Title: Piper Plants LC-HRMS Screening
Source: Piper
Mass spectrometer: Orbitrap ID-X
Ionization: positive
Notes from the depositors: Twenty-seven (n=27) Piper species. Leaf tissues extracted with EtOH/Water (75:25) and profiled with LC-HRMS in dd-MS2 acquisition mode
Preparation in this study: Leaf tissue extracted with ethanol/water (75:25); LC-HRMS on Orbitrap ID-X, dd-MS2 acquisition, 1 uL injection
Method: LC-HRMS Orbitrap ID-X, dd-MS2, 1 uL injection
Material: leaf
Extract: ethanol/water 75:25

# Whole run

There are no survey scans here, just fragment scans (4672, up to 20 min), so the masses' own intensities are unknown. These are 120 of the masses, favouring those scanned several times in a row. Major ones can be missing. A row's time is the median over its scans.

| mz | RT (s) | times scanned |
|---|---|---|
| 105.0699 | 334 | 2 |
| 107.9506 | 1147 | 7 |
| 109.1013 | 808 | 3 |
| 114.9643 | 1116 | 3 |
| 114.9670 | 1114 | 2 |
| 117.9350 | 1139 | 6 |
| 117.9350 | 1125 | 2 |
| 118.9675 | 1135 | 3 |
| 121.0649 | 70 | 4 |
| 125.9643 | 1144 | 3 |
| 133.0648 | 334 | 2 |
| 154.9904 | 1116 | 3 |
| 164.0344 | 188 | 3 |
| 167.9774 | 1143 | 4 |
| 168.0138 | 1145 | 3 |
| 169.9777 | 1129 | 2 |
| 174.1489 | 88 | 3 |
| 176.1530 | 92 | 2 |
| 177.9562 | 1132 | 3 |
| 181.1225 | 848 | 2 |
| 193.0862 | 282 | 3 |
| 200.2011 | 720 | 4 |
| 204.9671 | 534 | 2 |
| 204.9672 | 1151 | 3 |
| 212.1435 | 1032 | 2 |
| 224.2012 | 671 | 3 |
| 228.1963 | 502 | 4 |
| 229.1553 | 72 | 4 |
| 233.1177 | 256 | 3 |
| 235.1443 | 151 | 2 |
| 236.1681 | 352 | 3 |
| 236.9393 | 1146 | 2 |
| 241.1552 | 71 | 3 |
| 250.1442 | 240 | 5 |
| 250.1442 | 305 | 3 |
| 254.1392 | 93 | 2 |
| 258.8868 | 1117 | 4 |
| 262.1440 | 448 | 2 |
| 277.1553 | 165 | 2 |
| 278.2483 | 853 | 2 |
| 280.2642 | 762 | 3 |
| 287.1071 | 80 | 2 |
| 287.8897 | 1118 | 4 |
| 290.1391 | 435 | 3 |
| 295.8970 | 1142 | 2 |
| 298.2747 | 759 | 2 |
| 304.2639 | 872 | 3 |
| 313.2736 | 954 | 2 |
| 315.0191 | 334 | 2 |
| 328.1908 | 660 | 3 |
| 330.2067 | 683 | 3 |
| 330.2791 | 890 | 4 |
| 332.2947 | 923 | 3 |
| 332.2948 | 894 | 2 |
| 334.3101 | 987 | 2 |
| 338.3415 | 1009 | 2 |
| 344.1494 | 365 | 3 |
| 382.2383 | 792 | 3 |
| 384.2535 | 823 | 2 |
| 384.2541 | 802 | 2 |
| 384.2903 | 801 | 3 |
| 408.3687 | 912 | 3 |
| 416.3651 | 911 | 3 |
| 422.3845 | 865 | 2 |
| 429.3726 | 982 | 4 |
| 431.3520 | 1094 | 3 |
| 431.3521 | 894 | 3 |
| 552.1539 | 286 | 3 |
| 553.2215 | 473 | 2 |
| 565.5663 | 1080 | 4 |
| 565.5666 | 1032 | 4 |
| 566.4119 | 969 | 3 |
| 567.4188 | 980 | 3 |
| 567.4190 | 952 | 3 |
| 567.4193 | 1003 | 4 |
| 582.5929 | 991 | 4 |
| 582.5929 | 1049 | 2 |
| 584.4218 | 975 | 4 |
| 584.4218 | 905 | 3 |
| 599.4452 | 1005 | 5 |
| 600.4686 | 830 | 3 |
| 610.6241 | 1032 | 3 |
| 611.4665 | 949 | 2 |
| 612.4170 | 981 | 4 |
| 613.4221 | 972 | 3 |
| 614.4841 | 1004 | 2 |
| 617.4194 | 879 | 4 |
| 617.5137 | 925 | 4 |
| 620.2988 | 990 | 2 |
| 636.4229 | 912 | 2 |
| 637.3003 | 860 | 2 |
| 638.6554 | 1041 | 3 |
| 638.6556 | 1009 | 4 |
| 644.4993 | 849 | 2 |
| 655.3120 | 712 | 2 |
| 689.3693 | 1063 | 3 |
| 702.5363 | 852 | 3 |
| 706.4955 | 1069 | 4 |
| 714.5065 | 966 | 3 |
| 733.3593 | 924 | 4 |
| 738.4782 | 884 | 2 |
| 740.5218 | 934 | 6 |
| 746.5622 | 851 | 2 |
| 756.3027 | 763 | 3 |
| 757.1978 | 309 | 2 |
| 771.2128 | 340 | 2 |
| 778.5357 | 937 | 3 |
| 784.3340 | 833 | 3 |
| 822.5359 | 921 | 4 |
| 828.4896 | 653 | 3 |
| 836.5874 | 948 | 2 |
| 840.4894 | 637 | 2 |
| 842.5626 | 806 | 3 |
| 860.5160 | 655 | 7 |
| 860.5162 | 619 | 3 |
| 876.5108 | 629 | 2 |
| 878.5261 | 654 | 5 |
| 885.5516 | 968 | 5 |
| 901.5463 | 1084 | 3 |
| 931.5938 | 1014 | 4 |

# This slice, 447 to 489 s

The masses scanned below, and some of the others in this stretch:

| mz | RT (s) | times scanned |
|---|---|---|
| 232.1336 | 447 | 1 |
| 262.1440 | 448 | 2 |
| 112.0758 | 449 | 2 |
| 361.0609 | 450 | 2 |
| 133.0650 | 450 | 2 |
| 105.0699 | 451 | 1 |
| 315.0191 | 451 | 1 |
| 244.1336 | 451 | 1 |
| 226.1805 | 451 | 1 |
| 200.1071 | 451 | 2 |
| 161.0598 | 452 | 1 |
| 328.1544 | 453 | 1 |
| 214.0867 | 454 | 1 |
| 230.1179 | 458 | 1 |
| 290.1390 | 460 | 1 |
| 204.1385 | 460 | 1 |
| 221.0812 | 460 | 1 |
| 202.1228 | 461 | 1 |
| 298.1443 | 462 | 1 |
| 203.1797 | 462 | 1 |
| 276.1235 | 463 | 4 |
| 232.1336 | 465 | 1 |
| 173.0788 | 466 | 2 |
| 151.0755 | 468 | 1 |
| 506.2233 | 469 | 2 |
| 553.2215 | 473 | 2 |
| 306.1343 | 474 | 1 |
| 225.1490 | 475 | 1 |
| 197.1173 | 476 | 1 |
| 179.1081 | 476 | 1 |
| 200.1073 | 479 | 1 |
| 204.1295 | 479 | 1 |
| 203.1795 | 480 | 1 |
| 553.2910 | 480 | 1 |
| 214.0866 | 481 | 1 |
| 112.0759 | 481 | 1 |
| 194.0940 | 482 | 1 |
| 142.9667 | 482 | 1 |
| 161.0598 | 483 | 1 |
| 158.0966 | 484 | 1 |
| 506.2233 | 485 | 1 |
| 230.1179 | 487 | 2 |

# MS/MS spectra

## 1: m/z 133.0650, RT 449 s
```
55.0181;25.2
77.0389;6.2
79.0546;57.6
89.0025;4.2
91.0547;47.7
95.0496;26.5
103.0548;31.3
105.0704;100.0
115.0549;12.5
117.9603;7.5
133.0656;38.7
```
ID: The ion is C9H9O+. May be an in-source fragment. (p = 1.00).
Fragment ions:
55.0181 C3H3O+ (loss of C6H6)
77.0389 C6H5+ (loss of C3H4O)
79.0546 C6H7+ (loss of C3H2O)
91.0547 C7H7+ (loss of C2H2O)
95.0496 C6H7O+ (loss of C3H2)
103.0548 C8H7+ (loss of CH2O)
105.0704 C8H9+ (loss of CO)
115.0549 C9H7+ (loss of H2O)
133.0656 precursor

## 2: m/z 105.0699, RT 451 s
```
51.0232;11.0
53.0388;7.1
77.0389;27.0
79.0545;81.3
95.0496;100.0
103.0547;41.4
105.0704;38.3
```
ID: The ion is C8H9+.

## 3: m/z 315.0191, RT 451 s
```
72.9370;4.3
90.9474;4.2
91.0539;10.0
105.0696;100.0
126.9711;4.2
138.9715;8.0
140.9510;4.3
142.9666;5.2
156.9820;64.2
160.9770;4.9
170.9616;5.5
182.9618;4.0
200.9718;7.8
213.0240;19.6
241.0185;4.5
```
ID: Likely inorganic or metal-containing ion. (p = 0.80)

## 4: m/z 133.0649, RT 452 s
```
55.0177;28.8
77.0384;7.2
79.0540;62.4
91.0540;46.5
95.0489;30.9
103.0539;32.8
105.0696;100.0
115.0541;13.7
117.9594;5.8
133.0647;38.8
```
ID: The ion is C9H9O+. May be an in-source fragment. (p = 1.00).
Fragment ions:
55.0177 C3H3O+ (loss of C6H6)
77.0384 C6H5+ (loss of C3H4O)
79.0540 C6H7+ (loss of C3H2O)
91.0540 C7H7+ (loss of C2H2O)
95.0489 C6H7O+ (loss of C3H2)
103.0539 C8H7+ (loss of CH2O)
105.0696 C8H9+ (loss of CO)
115.0541 C9H7+ (loss of H2O)
133.0647 precursor

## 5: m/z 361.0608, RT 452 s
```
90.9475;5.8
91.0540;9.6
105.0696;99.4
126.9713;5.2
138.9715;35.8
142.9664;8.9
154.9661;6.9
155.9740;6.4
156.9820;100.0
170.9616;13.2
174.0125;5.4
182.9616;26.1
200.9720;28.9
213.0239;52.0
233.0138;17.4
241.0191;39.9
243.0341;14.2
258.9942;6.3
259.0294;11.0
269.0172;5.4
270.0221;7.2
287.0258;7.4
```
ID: Probably not a sample metabolite as such: iron adduct ion, FeC16H19NO5+. (p = 0.78)

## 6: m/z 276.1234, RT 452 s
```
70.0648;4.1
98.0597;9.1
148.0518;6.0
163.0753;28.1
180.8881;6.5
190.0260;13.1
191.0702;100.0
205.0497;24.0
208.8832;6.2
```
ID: The ion is C15H18NO4+. (p = 1.00).
Fragment ions:
70.0648 C4H8N+
98.0597 C5H8NO+ (loss of C10H10O3)
163.0753 C10H11O2+ (loss of C5H7NO2)
190.0260 C10H6O4+•
191.0702 C11H11O3+ (loss of C4H7NO)
205.0497 C11H9O4+ (loss of C4H9N)

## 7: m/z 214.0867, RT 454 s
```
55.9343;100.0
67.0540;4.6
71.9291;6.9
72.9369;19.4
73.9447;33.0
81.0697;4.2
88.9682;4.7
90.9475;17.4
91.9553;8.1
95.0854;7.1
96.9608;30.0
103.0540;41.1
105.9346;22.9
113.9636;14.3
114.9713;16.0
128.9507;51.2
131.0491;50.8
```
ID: Small ions: 103.0540 C8H7+.

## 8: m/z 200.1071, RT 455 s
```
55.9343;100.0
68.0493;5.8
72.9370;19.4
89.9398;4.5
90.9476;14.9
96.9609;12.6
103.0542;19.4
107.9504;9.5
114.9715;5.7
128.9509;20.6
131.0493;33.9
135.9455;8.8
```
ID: The ion is C13H14NO+. Some main peaks are unassigned, so the spectrum may be mixed.

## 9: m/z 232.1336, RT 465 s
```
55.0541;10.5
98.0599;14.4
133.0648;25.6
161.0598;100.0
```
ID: Ion C14H18NO2+, likely [M+H]+ of C14H17NO2; structure open. (p = 1.00). Likely class: Cinnamic acids and derivatives.
Fragment ions:
55.0541 C4H7+ (loss of C10H11NO2)
98.0599 C5H8NO+ (loss of C9H10O)
133.0648 C9H9O+ (loss of C5H9NO)
161.0598 C10H9O2+ (loss of C4H9N)

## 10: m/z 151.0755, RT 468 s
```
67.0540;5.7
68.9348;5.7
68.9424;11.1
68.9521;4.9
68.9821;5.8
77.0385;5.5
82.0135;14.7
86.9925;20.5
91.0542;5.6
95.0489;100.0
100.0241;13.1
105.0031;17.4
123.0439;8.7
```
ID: The ion is C9H11O2+. (p = 1.00).
Fragment ions:
67.0540 C5H7+ (loss of C4H4O2)
77.0385 C6H5+ (loss of C3H6O2)
91.0542 C7H7+ (loss of C2H4O2)
95.0489 C6H7O+ (loss of C3H4O)
123.0439 C7H7O2+ (loss of C2H4)

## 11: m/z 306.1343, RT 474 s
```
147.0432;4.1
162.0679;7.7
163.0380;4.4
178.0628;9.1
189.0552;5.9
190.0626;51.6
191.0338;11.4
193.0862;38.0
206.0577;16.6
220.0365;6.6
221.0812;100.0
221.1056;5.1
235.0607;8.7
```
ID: The ion is C16H20NO5+. (p = 1.00). Likely class: Cinnamic acids and derivatives.
Fragment ions:
147.0432 C9H7O2+ (loss of C7H13NO3)
163.0380 C9H7O3+ (loss of C7H13NO2)
189.0552 C11H9O3+ (loss of C5H11NO2)
190.0626 C11H10O3+•
191.0338 C10H7O4+ (loss of C6H13NO)
193.0862 C11H13O3+ (loss of C5H7NO2)
206.0577 C11H10O4+•
221.0812 C12H13O4+ (loss of C4H7NO)
235.0607 C12H11O5+ (loss of C4H9N)

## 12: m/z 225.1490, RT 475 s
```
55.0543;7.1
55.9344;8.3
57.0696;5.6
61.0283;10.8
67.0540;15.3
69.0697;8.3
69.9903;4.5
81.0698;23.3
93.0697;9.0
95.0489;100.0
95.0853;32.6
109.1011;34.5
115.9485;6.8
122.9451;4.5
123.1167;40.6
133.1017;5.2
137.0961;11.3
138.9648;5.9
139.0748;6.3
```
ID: The ion is C13H21O3+. (p = 1.00).
Fragment ions:
55.0543 C4H7+ (loss of C9H14O3)
57.0696 C4H9+ (loss of C9H12O3)
61.0283 C2H5O2+ (loss of C11H16O)
67.0540 C5H7+ (loss of C8H14O3)
69.0697 C5H9+ (loss of C8H12O3)
81.0698 C6H9+ (loss of C7H12O3)
93.0697 C7H9+ (loss of C6H12O3)
95.0489 C6H7O+ (loss of C7H14O2)
95.0853 C7H11+ (loss of C6H10O3)
109.1011 C8H13+ (loss of C5H8O3)
123.1167 C9H15+ (loss of C4H6O3)
133.1017 C10H13+ (loss of C3H8O3)
137.0961 C9H13O+ (loss of C4H8O2)
139.0748 C8H11O2+ (loss of C5H10O)

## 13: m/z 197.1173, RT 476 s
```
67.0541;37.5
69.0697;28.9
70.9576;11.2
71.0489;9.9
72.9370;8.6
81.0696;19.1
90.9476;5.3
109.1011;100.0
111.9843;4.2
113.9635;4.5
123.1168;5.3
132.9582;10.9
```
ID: Best ion formula, uncertain: C11H17O3+. This ion alone may not settle the call. (p = 0.82).
Fragment ions:
67.0541 C5H7+ (loss of C6H10O3)
69.0697 C5H9+ (loss of C6H8O3)
71.0489 C4H7O+ (loss of C7H10O2)
81.0696 C6H9+ (loss of C5H8O3)
109.1011 C8H13+ (loss of C3H4O3)
123.1168 C9H15+ (loss of C2H2O3)

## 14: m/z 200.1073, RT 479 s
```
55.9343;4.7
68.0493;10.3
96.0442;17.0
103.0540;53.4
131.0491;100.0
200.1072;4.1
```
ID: Ion C13H14NO+, likely [M+H]+ of C13H13NO; structure open. (p = 0.79). Likely class: Cinnamic acids and derivatives.
Fragment ions:
68.0493 C4H6N+ (loss of C9H8O)
96.0442 C5H6NO+ (loss of C8H8)
103.0540 C8H7+ (loss of C5H7NO)
131.0491 C9H7O+ (loss of C4H7N)
200.1072 precursor

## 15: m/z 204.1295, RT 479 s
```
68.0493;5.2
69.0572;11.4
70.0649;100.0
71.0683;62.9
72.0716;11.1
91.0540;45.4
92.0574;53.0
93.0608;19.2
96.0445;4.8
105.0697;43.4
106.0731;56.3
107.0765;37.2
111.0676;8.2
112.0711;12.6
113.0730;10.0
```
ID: No annotation.

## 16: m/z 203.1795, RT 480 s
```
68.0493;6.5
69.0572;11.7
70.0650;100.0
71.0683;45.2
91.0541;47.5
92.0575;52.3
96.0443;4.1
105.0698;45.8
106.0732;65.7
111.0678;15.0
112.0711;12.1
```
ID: Small ions: 105.0698 C8H9+, 91.0541 C7H7+. Possible markers: 91.0541 (benzyl or tropylium).

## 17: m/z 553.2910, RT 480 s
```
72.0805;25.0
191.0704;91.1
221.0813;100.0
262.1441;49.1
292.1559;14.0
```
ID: Best ion formula, uncertain: C31H41N2O7+. (p = 0.61).
Fragment ions:
72.0805 C4H10N+
191.0704 C11H11O3+
221.0813 C12H13O4+
262.1441 C15H20NO3+
292.1559 C19H20N2O+•
Candidates for C31H40N2O7 [M+H]+, with the chance of each:
CCCCCCCCOc1c(OC)c2ccc(NC(=O)C=Cc3cc(OC)c(OC)c(OC)c3)cc2n(C)c1=O: 42%
something else: 58%

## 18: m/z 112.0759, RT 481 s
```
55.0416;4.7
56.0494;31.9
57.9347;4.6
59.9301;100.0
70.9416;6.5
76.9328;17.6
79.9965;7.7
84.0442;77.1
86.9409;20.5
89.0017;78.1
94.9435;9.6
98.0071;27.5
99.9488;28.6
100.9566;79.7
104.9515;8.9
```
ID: The ion is C6H10NO+. Some main peaks are unassigned, so the spectrum may be mixed.

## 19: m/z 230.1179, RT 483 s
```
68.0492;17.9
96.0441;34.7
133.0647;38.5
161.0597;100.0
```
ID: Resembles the [M+H]+ spectrum of Piperlotine A (COc1ccc(C=CC(=O)N2CCCC2)cc1, m/z 232.1332); the precursor differs by -H2. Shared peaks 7, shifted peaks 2. So [M+H]+ of C14H15NO2. Most simply two fewer hydrogens (one more ring or double bond), position undetermined. The formula is firmer than the structure.
Fragment ions:
68.0492 C4H6N+ (loss of C10H10O2)
96.0441 C5H6NO+ (loss of C9H10O)
133.0647 C9H9O+ (loss of C5H7NO)
161.0597 C10H9O2+ (loss of C4H7N)

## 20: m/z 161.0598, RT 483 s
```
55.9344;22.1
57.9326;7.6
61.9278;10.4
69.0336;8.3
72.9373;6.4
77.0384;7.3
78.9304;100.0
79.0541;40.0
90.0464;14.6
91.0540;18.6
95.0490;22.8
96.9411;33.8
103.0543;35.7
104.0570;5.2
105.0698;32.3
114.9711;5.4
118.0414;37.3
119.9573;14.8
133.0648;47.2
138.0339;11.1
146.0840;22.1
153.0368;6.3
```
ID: The ion is C10H9O2+. (p = 1.00). Likely class: Cinnamic acids and derivatives. May be an in-source fragment.
Fragment ions:
69.0336 C4H5O+ (loss of C6H4O)
77.0384 C6H5+ (loss of C4H4O2)
79.0541 C6H7+ (loss of C4H2O2)
90.0464 C7H6+•
91.0540 C7H7+ (loss of C3H2O2)
95.0490 C6H7O+ (loss of C4H2O)
103.0543 C8H7+ (loss of C2H2O2)
105.0698 C8H9+ (loss of C2O2)
118.0414 C8H6O+•
133.0648 C9H9O+ (loss of CO)

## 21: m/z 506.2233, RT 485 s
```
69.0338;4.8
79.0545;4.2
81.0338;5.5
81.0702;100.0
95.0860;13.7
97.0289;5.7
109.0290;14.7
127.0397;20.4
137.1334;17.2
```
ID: Ion C22H36NO12+, likely [M+NH4]+ of C22H32O12; structure open. (p = 0.99). Likely class: Saccharolipids.
Fragment ions:
69.0338 C4H5O+
79.0545 C6H7+
81.0338 C5H5O+
81.0702 C6H9+
95.0860 C7H11+
97.0289 C5H5O2+
109.0290 C6H5O2+
127.0397 C6H7O3+

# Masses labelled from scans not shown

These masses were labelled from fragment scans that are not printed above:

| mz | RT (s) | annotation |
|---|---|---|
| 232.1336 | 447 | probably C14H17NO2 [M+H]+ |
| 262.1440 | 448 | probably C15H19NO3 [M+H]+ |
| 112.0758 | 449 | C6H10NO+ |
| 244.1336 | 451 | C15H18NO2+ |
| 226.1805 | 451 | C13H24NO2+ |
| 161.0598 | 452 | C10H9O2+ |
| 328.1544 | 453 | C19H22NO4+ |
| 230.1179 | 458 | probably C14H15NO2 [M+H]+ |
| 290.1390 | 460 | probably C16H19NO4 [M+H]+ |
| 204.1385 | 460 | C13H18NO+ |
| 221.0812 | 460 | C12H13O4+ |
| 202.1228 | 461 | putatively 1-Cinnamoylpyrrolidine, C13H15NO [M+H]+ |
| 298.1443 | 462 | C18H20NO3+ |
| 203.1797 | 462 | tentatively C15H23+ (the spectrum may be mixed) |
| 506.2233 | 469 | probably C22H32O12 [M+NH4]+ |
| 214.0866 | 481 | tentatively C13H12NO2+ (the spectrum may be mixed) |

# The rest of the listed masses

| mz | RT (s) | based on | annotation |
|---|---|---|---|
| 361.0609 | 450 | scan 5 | probably an iron adduct ion |
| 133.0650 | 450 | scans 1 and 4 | C9H9O+ |
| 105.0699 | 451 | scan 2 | probably C8H9+ |
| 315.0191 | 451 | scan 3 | probably an inorganic or metal-containing ion |
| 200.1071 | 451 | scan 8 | probably C13H14NO+ (the spectrum may be mixed) |
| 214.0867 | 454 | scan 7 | unassigned |
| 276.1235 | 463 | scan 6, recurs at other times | C15H18NO4+ (perhaps background, or a peak's tail) |
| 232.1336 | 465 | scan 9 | probably C14H17NO2 [M+H]+ |
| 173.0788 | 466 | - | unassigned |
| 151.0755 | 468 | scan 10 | C9H11O2+ |
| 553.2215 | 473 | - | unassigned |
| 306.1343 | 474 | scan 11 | C16H20NO5+ |
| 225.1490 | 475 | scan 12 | C13H21O3+ |
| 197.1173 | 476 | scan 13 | tentatively C11H17O3+ |
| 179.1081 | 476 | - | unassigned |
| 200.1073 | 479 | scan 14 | probably C13H13NO [M+H]+ |
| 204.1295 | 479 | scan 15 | unassigned |
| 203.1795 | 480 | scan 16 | unassigned |
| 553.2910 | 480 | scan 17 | tentatively C31H41N2O7+ |
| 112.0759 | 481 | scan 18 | probably C6H10NO+ (the spectrum may be mixed) |
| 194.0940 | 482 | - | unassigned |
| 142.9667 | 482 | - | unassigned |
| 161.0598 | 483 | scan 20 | C10H9O2+ |
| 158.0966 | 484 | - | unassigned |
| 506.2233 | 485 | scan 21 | probably C22H32O12 [M+NH4]+ |
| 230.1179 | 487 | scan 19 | probably C14H15NO2 [M+H]+ |